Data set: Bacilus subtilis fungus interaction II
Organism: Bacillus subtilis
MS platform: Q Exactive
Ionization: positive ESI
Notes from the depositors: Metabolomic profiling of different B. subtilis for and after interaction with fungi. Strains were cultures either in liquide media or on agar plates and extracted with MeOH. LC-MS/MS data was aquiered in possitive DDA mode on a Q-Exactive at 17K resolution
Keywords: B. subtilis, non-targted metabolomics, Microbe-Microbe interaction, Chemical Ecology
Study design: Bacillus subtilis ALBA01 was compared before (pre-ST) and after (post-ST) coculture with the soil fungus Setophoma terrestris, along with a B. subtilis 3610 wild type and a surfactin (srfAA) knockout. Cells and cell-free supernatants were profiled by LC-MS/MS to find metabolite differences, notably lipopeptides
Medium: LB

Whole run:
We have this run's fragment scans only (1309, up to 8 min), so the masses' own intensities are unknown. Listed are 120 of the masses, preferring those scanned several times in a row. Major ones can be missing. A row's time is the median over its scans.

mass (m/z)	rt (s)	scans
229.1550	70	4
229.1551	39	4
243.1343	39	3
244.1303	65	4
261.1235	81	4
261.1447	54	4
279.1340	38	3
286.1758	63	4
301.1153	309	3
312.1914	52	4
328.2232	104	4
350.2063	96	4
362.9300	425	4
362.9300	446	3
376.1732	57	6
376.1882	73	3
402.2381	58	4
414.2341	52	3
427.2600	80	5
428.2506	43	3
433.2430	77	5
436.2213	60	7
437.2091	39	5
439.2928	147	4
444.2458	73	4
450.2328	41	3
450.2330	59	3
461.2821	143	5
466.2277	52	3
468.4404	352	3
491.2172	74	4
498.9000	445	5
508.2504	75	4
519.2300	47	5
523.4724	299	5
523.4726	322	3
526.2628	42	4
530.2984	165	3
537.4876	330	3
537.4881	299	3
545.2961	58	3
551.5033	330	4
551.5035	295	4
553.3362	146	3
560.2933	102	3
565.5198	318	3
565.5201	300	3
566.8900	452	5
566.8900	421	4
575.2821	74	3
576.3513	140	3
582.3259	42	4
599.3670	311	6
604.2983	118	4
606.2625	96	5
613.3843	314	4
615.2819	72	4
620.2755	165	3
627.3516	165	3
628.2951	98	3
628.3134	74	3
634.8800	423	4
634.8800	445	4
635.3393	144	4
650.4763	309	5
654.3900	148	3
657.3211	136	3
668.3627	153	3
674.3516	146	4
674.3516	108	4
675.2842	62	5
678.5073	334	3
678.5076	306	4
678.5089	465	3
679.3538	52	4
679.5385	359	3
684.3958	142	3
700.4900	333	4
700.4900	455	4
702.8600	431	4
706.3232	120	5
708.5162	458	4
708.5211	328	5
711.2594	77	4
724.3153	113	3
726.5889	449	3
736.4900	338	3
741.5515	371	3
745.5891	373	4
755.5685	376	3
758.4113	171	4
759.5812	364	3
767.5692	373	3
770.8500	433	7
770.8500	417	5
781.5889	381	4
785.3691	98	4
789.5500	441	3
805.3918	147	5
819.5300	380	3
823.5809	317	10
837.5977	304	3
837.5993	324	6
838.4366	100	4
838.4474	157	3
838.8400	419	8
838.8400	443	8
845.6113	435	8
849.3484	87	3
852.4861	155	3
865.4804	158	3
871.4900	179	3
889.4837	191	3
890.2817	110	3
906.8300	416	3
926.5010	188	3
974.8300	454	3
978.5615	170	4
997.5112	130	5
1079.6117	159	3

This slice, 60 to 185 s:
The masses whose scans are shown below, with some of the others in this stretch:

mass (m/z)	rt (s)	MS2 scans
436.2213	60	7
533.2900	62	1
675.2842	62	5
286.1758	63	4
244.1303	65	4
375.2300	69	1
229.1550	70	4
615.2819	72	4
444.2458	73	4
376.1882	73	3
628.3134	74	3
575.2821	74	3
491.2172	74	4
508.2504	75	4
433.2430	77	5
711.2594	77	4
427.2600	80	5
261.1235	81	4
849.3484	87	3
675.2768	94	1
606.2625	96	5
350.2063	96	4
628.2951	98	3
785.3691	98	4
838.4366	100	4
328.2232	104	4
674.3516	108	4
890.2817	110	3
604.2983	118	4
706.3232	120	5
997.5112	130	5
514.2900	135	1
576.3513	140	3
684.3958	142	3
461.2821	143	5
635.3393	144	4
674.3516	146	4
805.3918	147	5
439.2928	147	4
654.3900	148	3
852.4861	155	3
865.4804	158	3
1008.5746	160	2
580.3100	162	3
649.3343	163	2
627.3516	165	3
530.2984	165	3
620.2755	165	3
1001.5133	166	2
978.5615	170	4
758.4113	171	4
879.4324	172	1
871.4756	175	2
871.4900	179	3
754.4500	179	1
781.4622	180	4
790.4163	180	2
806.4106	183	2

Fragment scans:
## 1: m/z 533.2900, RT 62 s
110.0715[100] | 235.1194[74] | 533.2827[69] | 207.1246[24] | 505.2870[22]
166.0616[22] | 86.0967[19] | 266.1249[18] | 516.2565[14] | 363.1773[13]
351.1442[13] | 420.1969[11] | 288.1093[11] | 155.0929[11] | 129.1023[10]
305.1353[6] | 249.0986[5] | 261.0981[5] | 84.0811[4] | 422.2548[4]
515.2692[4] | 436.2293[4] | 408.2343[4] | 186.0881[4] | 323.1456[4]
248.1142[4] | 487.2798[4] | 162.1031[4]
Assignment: Low-mass fragments fit 155.0929 C6H11N4O+, 110.0715 C5H8N3+, 86.0967 C5H12N+. Possible markers: 110.0715 (histidine immonium), 86.0967 (leucine or isoleucine immonium).

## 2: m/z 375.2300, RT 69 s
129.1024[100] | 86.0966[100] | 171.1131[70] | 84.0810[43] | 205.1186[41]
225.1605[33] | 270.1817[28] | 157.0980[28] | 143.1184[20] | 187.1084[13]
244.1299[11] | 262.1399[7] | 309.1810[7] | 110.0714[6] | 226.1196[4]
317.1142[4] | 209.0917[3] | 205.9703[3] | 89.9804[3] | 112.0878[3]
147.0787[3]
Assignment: Low-mass fragments fit 143.1184 C7H15N2O+, 129.1024 C6H13N2O+, 110.0714 C5H8N3+, 86.0966 C5H12N+, 84.0810 C5H10N+. Possible markers: 86.0966 (leucine or isoleucine immonium), 84.0810 (lysine or pipecolate immonium).

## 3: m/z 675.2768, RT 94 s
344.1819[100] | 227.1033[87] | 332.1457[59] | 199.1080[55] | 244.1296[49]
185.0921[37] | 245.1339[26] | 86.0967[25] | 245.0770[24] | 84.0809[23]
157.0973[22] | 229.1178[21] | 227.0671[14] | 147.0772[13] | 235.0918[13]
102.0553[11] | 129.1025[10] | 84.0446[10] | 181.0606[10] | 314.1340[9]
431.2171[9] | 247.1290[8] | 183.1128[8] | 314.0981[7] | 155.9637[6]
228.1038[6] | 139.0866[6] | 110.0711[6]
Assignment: Low-mass fragments fit 157.0973 C7H13N2O2+, 129.1025 C6H13N2O+, 110.0711 C5H8N3+, 102.0553 C4H8NO2+, 86.0967 C5H12N+, 84.0809 C5H10N+, 84.0446 C4H6NO+. Possible markers: 86.0967 (leucine or isoleucine immonium), 84.0809 (lysine or pipecolate immonium).

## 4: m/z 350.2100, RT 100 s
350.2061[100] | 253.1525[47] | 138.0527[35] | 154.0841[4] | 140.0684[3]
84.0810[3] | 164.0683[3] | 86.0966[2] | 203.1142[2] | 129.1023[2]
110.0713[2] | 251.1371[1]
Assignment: Low-mass fragments fit 86.0966 C5H12N+, 84.0810 C5H10N+.

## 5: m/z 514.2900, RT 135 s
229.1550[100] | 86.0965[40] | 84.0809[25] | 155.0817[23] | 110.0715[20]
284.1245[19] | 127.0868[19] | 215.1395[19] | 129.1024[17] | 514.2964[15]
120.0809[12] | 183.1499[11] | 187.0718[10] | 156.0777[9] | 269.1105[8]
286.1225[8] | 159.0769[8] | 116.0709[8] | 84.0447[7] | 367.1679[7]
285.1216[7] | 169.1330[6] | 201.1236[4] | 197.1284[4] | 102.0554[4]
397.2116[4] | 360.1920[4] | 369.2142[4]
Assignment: Low-mass fragments fit 159.0769 C6H11N2O3+, 155.0817 C7H11N2O2+, 129.1024 C6H13N2O+, 127.0868 C6H11N2O+, 120.0809 C8H10N+, 116.0709 C5H10NO2+, 110.0715 C5H8N3+, 86.0965 C5H12N+, 84.0809 C5H10N+, 84.0447 C4H6NO+. Possible markers: 110.0715 (histidine immonium), 86.0965 (leucine or isoleucine immonium), 84.0809 (lysine or pipecolate immonium). Formula candidates: C26H41N3NaO6+, score 0.09.

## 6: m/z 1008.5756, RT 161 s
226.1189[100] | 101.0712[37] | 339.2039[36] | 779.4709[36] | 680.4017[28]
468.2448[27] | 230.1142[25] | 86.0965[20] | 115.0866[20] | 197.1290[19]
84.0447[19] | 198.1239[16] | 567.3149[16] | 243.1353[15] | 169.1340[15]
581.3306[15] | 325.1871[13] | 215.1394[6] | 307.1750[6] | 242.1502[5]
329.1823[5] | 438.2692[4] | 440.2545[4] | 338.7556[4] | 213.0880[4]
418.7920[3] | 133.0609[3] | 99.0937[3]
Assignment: Tentatively CCC(C)C(NC(=O)C(CCC(=O)O)NC(=O)C(CC(C)C)NC(=O)C(CCC(N)=O)NC(=O)C1CCCN1C(=O)C(N)C(C)C)C(=O)NC(C(=O)N1CCCC1C(=O)NC(CC(N)=O)C(=O)O)C(C)C or a related isomer (C46H77N11O14, [M+H]+). Confidence 0.51.
Structure candidates for C46H77N11O14 [M+H]+, most likely first: CCC(C)C(NC(=O)C(CCC(=O)O)NC(=O)C(CC(C)C)NC(=O)C(CCC(N)=O)NC(=O)C1CCCN1C(=O)C(N)C(C)C)C(=O)NC(C(=O)N1CCCC1C(=O)NC(CC(N)=O)C(=O)O)C(C)C, p=0.24; not listed, p=0.76
Fragment ions: 84.0447: C4H6NO+; 86.0965: C5H12N+; 101.0712: C4H9N2O+; 115.0866: C5H11N2O+; 169.1340: C9H17N2O+; 197.1290: C10H17N2O2+; 198.1239: C9H16N3O2+; 215.1394: C10H19N2O3+; 226.1189: C10H16N3O3+; 242.1502: C11H20N3O3+

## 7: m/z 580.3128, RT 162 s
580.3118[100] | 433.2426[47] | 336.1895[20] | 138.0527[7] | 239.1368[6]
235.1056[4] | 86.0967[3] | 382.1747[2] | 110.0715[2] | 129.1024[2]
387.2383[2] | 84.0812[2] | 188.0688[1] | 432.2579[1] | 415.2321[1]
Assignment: Likely CC(C)C(N)C(=O)NC(C(=O)N1CCCC1C(=O)N1CCCC1C(=O)NC(Cc1ccccc1)C(=O)O)C(C)C or a close isomer (C29H43N5O6, [M+Na]+). Confidence 0.78. Likely class: Polypeptides.
Fragment ions: 86.0967: C5H12N+; 138.0527: C5H9NNaO2+; 235.1056: C10H16N2NaO3+; 239.1368: C10H20N2NaO3+; 433.2426: C20H34N4NaO5+; 580.3118: precursor

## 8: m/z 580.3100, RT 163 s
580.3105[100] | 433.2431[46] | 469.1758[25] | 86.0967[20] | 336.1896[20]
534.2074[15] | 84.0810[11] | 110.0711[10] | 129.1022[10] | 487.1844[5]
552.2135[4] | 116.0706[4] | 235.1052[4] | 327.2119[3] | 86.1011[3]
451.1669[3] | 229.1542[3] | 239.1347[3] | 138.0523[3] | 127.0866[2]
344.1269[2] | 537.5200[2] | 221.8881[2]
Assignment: Likely CC(C)C(N)C(=O)NC(C(=O)N1CCCC1C(=O)N1CCCC1C(=O)NC(Cc1ccccc1)C(=O)O)C(C)C or a close isomer (C29H43N5O6, [M+Na]+). A better scan would help confirm this. Confidence 0.73.
Fragment ions: 84.0810: C5H10N+; 86.0967: C5H12N+; 110.0711: C5H8N3+; 116.0706: C5H10NO2+; 127.0866: C6H11N2O+; 129.1022: C6H13N2O+; 138.0523: C5H9NNaO2+; 239.1347: C7H19N4O5+; 327.2119: C25H27+; 344.1269: C20H19NNaO3+; 433.2431: C20H34N4NaO5+; 580.3105: precursor

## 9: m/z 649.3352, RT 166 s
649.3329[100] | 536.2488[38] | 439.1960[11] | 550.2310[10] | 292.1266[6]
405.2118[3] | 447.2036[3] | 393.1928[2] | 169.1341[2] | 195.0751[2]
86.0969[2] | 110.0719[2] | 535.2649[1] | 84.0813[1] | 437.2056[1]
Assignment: Tentatively Isoleucine, L-prolyl-phenylalanyl-prolylglycyl-prolyl-, CCC(C)C(NC(=O)C1CCCN1C(=O)CNC(=O)C1CCCN1C(=O)C(Cc1ccccc1)NC(=O)C1CCCN1)C(=O)O or a related isomer (C32H46N6O7, [M+Na]+). Confidence 0.68.
Fragment ions: 86.0969: C5H12N+; 110.0719: C5H8N3+; 169.1341: C9H17N2O+; 195.0751: C7H12N2NaO3+; 447.2036: C25H27N4O4+; 536.2488: C26H35N5NaO6+; 649.3329: precursor

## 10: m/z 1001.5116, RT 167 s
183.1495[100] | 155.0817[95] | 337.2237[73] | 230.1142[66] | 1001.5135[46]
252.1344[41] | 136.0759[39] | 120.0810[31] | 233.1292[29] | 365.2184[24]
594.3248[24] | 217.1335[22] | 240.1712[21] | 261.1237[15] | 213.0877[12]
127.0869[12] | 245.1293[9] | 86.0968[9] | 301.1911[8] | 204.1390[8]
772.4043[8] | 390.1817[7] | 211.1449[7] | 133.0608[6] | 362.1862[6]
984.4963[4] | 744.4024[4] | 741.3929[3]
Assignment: Tentatively CCC(C)C(NC(=O)C1CCCN1C(=O)CNC(=O)C1CCCN1C(=O)C(Cc1ccccc1)NC(=O)C1CCCN1C(=O)C(N)Cc1ccc(O)cc1)C(=O)N1CCCC1C(=O)NC(CC(N)=O)C(=O)O or a related isomer (C50H68N10O12, [M+H]+). Confidence 0.52.
Structure candidates for C50H68N10O12 [M+H]+, most likely first: CCC(C)C(NC(=O)C1CCCN1C(=O)CNC(=O)C1CCCN1C(=O)C(Cc1ccccc1)NC(=O)C1CCCN1C(=O)C(N)Cc1ccc(O)cc1)C(=O)N1CCCC1C(=O)NC(CC(N)=O)C(=O)O, p=0.39; not listed, p=0.61
Fragment ions: 86.0968: C5H12N+; 120.0810: C8H10N+; 127.0869: C6H11N2O+; 133.0608: C4H9N2O3+; 136.0759: C8H10NO+; 155.0817: C7H11N2O2+; 183.1495: C10H19N2O+; 204.1390: C13H18NO+; 211.1449: C11H19N2O2+; 213.0877: C9H13N2O4+; 217.1335: C13H17N2O+; 230.1142: C9H16N3O4+; 233.1292: C13H17N2O2+; 240.1712: C12H22N3O2+; 245.1293: C14H17N2O2+; 252.1344: C12H18N3O3+; 261.1237: C14H17N2O3+; 301.1911: C18H25N2O2+; 362.1862: C22H24N3O2+; 390.1817: C23H24N3O3+; 1001.5135: precursor

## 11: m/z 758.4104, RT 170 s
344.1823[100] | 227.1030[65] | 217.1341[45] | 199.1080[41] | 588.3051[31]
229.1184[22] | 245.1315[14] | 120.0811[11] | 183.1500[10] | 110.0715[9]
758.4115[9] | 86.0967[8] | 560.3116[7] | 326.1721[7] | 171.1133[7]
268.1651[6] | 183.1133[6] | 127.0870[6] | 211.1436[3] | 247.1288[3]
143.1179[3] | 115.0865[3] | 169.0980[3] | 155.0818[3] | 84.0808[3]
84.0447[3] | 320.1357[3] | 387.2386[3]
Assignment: C37H56N7O10+; most likely C37H55N7O10 as [M+H]+. No structure assigned. Confidence 0.81.
Structure candidates for C37H55N7O10 [M+H]+, most likely first: CC(NC(=O)C(N)C(C)C)C(=O)N1CCCC1C(=O)NC(Cc1ccccc1)C(=O)N1CCCC1C(=O)NC(CCC(=O)O)C(=O)NC(C(=O)O)C(C)C (in silico), p=0.15; not listed, p=0.85
Fragment ions: 86.0967: C5H12N+; 110.0715: C5H8N3+; 120.0811: C8H10N+; 127.0870: C6H11N2O+; 171.1133: C8H15N2O2+; 183.1133: C9H15N2O2+; 183.1500: C10H19N2O+; 199.1080: C9H15N2O3+; 217.1341: C13H17N2O+; 227.1030: C10H15N2O4+; 229.1184: C10H17N2O4+; 588.3051: C29H42N5O8+; 758.4115: precursor

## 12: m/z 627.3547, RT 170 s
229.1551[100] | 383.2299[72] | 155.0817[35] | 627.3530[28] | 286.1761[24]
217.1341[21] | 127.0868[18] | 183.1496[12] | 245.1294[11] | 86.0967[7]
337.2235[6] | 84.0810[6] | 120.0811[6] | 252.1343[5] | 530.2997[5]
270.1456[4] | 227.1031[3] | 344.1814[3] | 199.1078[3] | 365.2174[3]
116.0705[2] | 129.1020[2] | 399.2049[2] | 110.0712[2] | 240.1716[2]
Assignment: Comes out with scan 9, and together they fit one molecule, C32H46N6O7, as [M+Na]+ there and [M+H]+ here. Likely Isoleucine, L-prolyl-phenylalanyl-prolylglycyl-prolyl-, CCC(C)C(NC(=O)C1CCCN1C(=O)CNC(=O)C1CCCN1C(=O)C(Cc1ccccc1)NC(=O)C1CCCN1)C(=O)O or a close isomer (C32H46N6O7, [M+H]+). Confidence 0.72. Likely class: Polypeptides.
Fragment ions: 84.0810: C5H10N+; 86.0967: C5H12N+; 120.0811: C8H10N+; 127.0868: C6H11N2O+; 155.0817: C7H11N2O2+; 183.1496: C10H19N2O+; 217.1341: C13H17N2O+; 229.1551: C11H21N2O3+; 245.1294: C14H17N2O2+; 252.1343: C12H18N3O3+; 286.1761: C13H24N3O4+; 383.2299: C18H31N4O5+; 530.2997: C27H40N5O6+; 627.3530: precursor

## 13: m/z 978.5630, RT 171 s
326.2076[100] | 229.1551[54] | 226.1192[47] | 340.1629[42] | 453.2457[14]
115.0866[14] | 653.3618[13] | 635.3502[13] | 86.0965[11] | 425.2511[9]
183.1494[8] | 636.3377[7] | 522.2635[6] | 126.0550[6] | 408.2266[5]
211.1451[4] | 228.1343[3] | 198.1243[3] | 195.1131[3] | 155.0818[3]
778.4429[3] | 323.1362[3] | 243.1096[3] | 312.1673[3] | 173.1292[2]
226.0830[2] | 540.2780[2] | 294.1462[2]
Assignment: C45H76N11O13+; most likely C45H75N11O13 as [M+H]+. No structure assigned. Confidence 0.76.
Fragment ions: 86.0965: C5H12N+; 115.0866: C5H11N2O+; 126.0550: C6H8NO2+; 183.1494: C10H19N2O+; 226.1192: C10H16N3O3+; 229.1551: C11H21N2O3+; 326.2076: C16H28N3O4+

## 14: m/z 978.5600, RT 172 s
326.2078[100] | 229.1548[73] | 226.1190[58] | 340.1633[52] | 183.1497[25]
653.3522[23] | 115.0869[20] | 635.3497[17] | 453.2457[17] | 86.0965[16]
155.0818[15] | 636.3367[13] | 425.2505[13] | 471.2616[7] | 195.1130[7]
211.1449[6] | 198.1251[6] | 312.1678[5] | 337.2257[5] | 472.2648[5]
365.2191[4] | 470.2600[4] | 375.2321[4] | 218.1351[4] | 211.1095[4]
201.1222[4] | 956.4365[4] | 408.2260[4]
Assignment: C45H76N11O13+; most likely C45H75N11O13 as [M+H]+. No structure assigned. Confidence 0.73.
Fragment ions: 86.0965: C5H12N+; 115.0869: C5H11N2O+; 155.0818: C7H11N2O2+; 183.1497: C10H19N2O+; 195.1130: C10H15N2O2+; 211.1449: C11H19N2O2+; 226.1190: C10H16N3O3+; 229.1548: C11H21N2O3+; 326.2078: C16H28N3O4+

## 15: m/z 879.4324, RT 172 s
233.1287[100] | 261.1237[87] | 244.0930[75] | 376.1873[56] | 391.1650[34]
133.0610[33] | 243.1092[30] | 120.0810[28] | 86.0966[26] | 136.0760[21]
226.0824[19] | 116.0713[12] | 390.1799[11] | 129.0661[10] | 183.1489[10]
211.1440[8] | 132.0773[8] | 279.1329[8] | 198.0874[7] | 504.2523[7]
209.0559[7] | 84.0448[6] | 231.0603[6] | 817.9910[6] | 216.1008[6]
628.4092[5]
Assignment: Ion formula probably C42H59N10O11+. A better scan would help confirm this. Confidence 0.75.
Fragment ions: 84.0448: C4H6NO+; 86.0966: C5H12N+; 116.0713: C5H10NO2+; 120.0810: C8H10N+; 129.0661: C5H9N2O2+; 132.0773: C4H10N3O2+; 133.0610: C4H9N2O3+; 136.0760: C8H10NO+; 183.1489: C10H19N2O+; 198.0874: C8H12N3O3+; 209.0559: C9H9N2O4+; 211.1440: C11H19N2O2+; 226.0824: C9H12N3O4+; 233.1287: C13H17N2O2+; 243.1092: C9H15N4O4+; 244.0930: C9H14N3O5+; 261.1237: C14H17N2O3+

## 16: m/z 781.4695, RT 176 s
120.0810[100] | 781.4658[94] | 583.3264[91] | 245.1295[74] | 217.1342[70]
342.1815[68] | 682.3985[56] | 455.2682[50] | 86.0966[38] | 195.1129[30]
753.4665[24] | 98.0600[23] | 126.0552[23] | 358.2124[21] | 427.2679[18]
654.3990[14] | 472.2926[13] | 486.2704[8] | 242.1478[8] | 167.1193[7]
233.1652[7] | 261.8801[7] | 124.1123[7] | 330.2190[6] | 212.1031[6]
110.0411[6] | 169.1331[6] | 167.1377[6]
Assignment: Low-mass fragments fit 126.0552 C6H8NO2+, 124.1123 C8H14N+, 120.0810 C8H10N+, 86.0966 C5H12N+. Possible markers: 120.0810 (phenylalanine immonium), 86.0966 (leucine or isoleucine immonium).

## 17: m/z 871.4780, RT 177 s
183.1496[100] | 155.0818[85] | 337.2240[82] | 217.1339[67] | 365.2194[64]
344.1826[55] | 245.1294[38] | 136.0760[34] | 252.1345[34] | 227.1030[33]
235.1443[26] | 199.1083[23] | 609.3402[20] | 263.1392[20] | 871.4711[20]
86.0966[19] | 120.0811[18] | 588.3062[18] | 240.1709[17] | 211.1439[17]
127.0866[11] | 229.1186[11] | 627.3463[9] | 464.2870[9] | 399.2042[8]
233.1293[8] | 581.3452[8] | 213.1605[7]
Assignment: Low-mass fragments fit 155.0818 C7H11N2O2+, 136.0760 C8H10NO+, 120.0811 C8H10N+, 86.0966 C5H12N+. Possible markers: 136.0760 (tyrosine immonium), 120.0811 (phenylalanine immonium), 86.0966 (leucine or isoleucine immonium).

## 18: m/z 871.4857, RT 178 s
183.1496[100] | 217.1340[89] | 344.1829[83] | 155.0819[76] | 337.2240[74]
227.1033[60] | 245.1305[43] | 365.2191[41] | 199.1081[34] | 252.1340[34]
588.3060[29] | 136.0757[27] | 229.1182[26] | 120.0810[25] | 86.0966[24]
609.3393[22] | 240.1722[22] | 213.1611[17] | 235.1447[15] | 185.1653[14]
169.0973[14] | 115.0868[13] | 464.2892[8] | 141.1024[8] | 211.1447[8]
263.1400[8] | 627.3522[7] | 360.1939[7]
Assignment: Low-mass fragments fit 155.0819 C7H11N2O2+, 141.1024 C7H13N2O+, 120.0810 C8H10N+, 115.0868 C5H11N2O+, 86.0966 C5H12N+. Possible markers: 120.0810 (phenylalanine immonium), 86.0966 (leucine or isoleucine immonium).

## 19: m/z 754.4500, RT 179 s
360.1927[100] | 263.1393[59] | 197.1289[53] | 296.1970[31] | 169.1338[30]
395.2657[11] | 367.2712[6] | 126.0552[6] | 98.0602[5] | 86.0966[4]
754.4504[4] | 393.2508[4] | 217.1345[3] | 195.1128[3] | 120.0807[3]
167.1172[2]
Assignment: Ion formula C39H60N7O8+; adduct and structure open. Confidence 0.92.
Fragment ions: 86.0966: C5H12N+; 98.0602: C5H8NO+; 126.0552: C6H8NO2+; 169.1338: C9H17N2O+; 197.1289: C10H17N2O2+; 263.1393: C14H19N2O3+; 296.1970: C15H26N3O3+; 754.4504: precursor

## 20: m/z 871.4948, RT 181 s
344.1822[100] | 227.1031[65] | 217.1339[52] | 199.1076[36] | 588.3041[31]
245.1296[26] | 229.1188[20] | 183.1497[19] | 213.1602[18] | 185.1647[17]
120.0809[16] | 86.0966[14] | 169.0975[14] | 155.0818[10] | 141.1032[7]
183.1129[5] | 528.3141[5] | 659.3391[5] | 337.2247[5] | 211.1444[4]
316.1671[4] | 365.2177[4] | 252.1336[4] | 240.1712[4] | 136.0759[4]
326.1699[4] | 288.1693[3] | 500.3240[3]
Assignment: C43H67N8O11+; most likely C43H66N8O11 as [M+H]+. No structure assigned. Confidence 0.81.
Fragment ions: 86.0966: C5H12N+; 120.0809: C8H10N+; 141.1032: C7H13N2O+; 155.0818: C7H11N2O2+; 169.0975: C8H13N2O2+; 183.1129: C9H15N2O2+; 183.1497: C10H19N2O+; 185.1647: C10H21N2O+; 199.1076: C9H15N2O3+; 211.1444: C11H19N2O2+; 213.1602: C11H21N2O2+; 217.1339: C13H17N2O+; 227.1031: C10H15N2O4+; 229.1188: C10H17N2O4+; 245.1296: C14H17N2O2+; 316.1671: C17H22N3O3+; 337.2247: C17H29N4O3+; 588.3041: C29H42N5O8+

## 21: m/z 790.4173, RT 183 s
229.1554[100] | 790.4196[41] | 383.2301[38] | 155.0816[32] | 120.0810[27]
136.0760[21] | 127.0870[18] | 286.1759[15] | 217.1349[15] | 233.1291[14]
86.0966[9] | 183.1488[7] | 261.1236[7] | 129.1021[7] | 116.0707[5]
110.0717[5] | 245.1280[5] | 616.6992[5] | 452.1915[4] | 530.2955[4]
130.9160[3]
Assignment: Likely CCC(C)C(NC(=O)C1CCCN1C(=O)CNC(=O)C1CCCN1C(=O)C(Cc1ccccc1)NC(=O)C1CCCN1C(=O)C(N)Cc1ccc(O)cc1)C(=O)O or a close isomer (C41H55N7O9, [M+H]+). Confidence 0.76.
Fragment ions: 86.0966: C5H12N+; 110.0717: C5H8N3+; 116.0707: C5H10NO2+; 120.0810: C8H10N+; 127.0870: C6H11N2O+; 129.1021: C6H13N2O+; 136.0760: C8H10NO+; 155.0816: C7H11N2O2+; 183.1488: C10H19N2O+; 217.1349: C13H17N2O+; 229.1554: C11H21N2O3+; 233.1291: C13H17N2O2+; 261.1236: C14H17N2O3+; 286.1759: C13H24N3O4+; 530.2955: C22H40N7O8+; 790.4196: precursor

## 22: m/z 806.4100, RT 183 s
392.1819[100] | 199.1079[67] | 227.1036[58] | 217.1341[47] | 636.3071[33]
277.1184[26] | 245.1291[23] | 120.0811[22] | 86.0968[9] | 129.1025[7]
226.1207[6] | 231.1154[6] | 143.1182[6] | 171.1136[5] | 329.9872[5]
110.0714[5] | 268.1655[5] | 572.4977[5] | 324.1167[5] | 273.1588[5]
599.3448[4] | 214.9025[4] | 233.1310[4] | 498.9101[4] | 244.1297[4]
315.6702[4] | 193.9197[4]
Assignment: C41H56N7O10+; most likely C41H55N7O10 as [M+H]+. No structure assigned. Confidence 0.97. Likely class: Carboxylic acids and derivatives.
Fragment ions: 86.0968: C5H12N+; 110.0714: C5H8N3+; 120.0811: C8H10N+; 129.1025: C6H13N2O+; 143.1182: C7H15N2O+; 171.1136: C8H15N2O2+; 199.1079: C9H15N2O3+; 217.1341: C13H17N2O+; 244.1297: C10H18N3O4+; 245.1291: C14H17N2O2+; 268.1655: C13H22N3O3+; 277.1184: C14H17N2O4+; 599.3448: C32H47N4O7+

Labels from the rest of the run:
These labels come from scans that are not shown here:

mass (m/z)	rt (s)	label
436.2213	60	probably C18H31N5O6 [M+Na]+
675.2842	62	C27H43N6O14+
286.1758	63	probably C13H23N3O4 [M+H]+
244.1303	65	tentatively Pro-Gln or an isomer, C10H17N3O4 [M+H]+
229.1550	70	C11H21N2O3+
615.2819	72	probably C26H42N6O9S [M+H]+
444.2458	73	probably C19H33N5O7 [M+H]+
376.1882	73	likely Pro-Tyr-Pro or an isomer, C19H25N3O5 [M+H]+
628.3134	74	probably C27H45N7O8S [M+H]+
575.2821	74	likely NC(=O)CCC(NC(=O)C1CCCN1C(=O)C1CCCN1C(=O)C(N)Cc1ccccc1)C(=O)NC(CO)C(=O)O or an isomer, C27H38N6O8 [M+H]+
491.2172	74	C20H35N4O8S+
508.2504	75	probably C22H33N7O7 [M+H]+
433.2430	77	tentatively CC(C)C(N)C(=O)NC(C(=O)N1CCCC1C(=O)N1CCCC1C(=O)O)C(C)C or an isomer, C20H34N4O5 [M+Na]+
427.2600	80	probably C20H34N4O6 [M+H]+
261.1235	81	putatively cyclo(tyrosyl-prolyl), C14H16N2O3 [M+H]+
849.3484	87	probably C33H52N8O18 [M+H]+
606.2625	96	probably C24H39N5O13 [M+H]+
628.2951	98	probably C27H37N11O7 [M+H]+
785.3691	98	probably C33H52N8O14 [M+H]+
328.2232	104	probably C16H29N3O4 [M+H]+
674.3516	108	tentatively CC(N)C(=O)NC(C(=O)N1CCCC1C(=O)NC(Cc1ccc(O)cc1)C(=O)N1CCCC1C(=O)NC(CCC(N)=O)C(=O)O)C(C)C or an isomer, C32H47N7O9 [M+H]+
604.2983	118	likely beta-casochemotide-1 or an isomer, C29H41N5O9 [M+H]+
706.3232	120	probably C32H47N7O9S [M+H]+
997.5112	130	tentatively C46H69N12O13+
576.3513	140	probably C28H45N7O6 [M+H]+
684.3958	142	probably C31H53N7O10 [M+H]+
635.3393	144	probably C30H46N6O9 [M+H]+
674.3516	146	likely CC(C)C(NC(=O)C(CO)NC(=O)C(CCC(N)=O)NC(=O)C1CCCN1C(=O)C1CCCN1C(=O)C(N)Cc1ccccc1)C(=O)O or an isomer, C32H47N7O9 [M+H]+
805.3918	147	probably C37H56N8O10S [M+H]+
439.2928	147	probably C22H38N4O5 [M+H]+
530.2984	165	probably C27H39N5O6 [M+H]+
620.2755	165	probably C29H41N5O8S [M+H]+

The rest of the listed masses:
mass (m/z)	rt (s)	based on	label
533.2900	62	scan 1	unknown
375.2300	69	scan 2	unknown
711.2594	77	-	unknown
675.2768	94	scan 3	unknown
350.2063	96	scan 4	unknown
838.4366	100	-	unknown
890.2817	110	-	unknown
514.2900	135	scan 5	unknown
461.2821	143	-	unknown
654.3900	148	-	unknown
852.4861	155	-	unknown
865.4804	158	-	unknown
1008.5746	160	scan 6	tentatively CCC(C)C(NC(=O)C(CCC(=O)O)NC(=O)C(CC(C)C)NC(=O)C(CCC(N)=O)NC(=O)C1CCCN1C(=O)C(N)C(C)C)C(=O)NC(C(=O)N1CCCC1C(=O)NC(CC(N)=O)C(=O)O)C(C)C or an isomer, C46H77N11O14 [M+H]+
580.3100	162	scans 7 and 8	likely CC(C)C(N)C(=O)NC(C(=O)N1CCCC1C(=O)N1CCCC1C(=O)NC(Cc1ccccc1)C(=O)O)C(C)C or an isomer, C29H43N5O6 [M+Na]+
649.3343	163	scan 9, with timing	probably [M+Na]+ of the molecule that gives 627.3516 (C32H46N6O7)
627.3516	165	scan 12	likely Isoleucine, L-prolyl-phenylalanyl-prolylglycyl-prolyl- or an isomer, C32H46N6O7 [M+H]+
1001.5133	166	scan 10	tentatively CCC(C)C(NC(=O)C1CCCN1C(=O)CNC(=O)C1CCCN1C(=O)C(Cc1ccccc1)NC(=O)C1CCCN1C(=O)C(N)Cc1ccc(O)cc1)C(=O)N1CCCC1C(=O)NC(CC(N)=O)C(=O)O or an isomer, C50H68N10O12 [M+H]+
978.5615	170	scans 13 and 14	probably C45H75N11O13 [M+H]+
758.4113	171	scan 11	probably C37H55N7O10 [M+H]+
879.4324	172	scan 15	tentatively C42H59N10O11+
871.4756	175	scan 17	unknown
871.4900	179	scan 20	probably C43H66N8O11 [M+H]+
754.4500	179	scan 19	C39H60N7O8+
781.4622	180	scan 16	unknown
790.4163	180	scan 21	likely CCC(C)C(NC(=O)C1CCCN1C(=O)CNC(=O)C1CCCN1C(=O)C(Cc1ccccc1)NC(=O)C1CCCN1C(=O)C(N)Cc1ccc(O)cc1)C(=O)O or an isomer, C41H55N7O9 [M+H]+
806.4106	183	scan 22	probably C41H55N7O10 [M+H]+

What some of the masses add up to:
- At 165 s, 2 masses probably come from one molecule, likely Isoleucine, L-prolyl-phenylalanyl-prolylglycyl-prolyl- or an isomer (C32H46N6O7): 627.3516 [M+H]+ and 649.3343 [M+Na]+.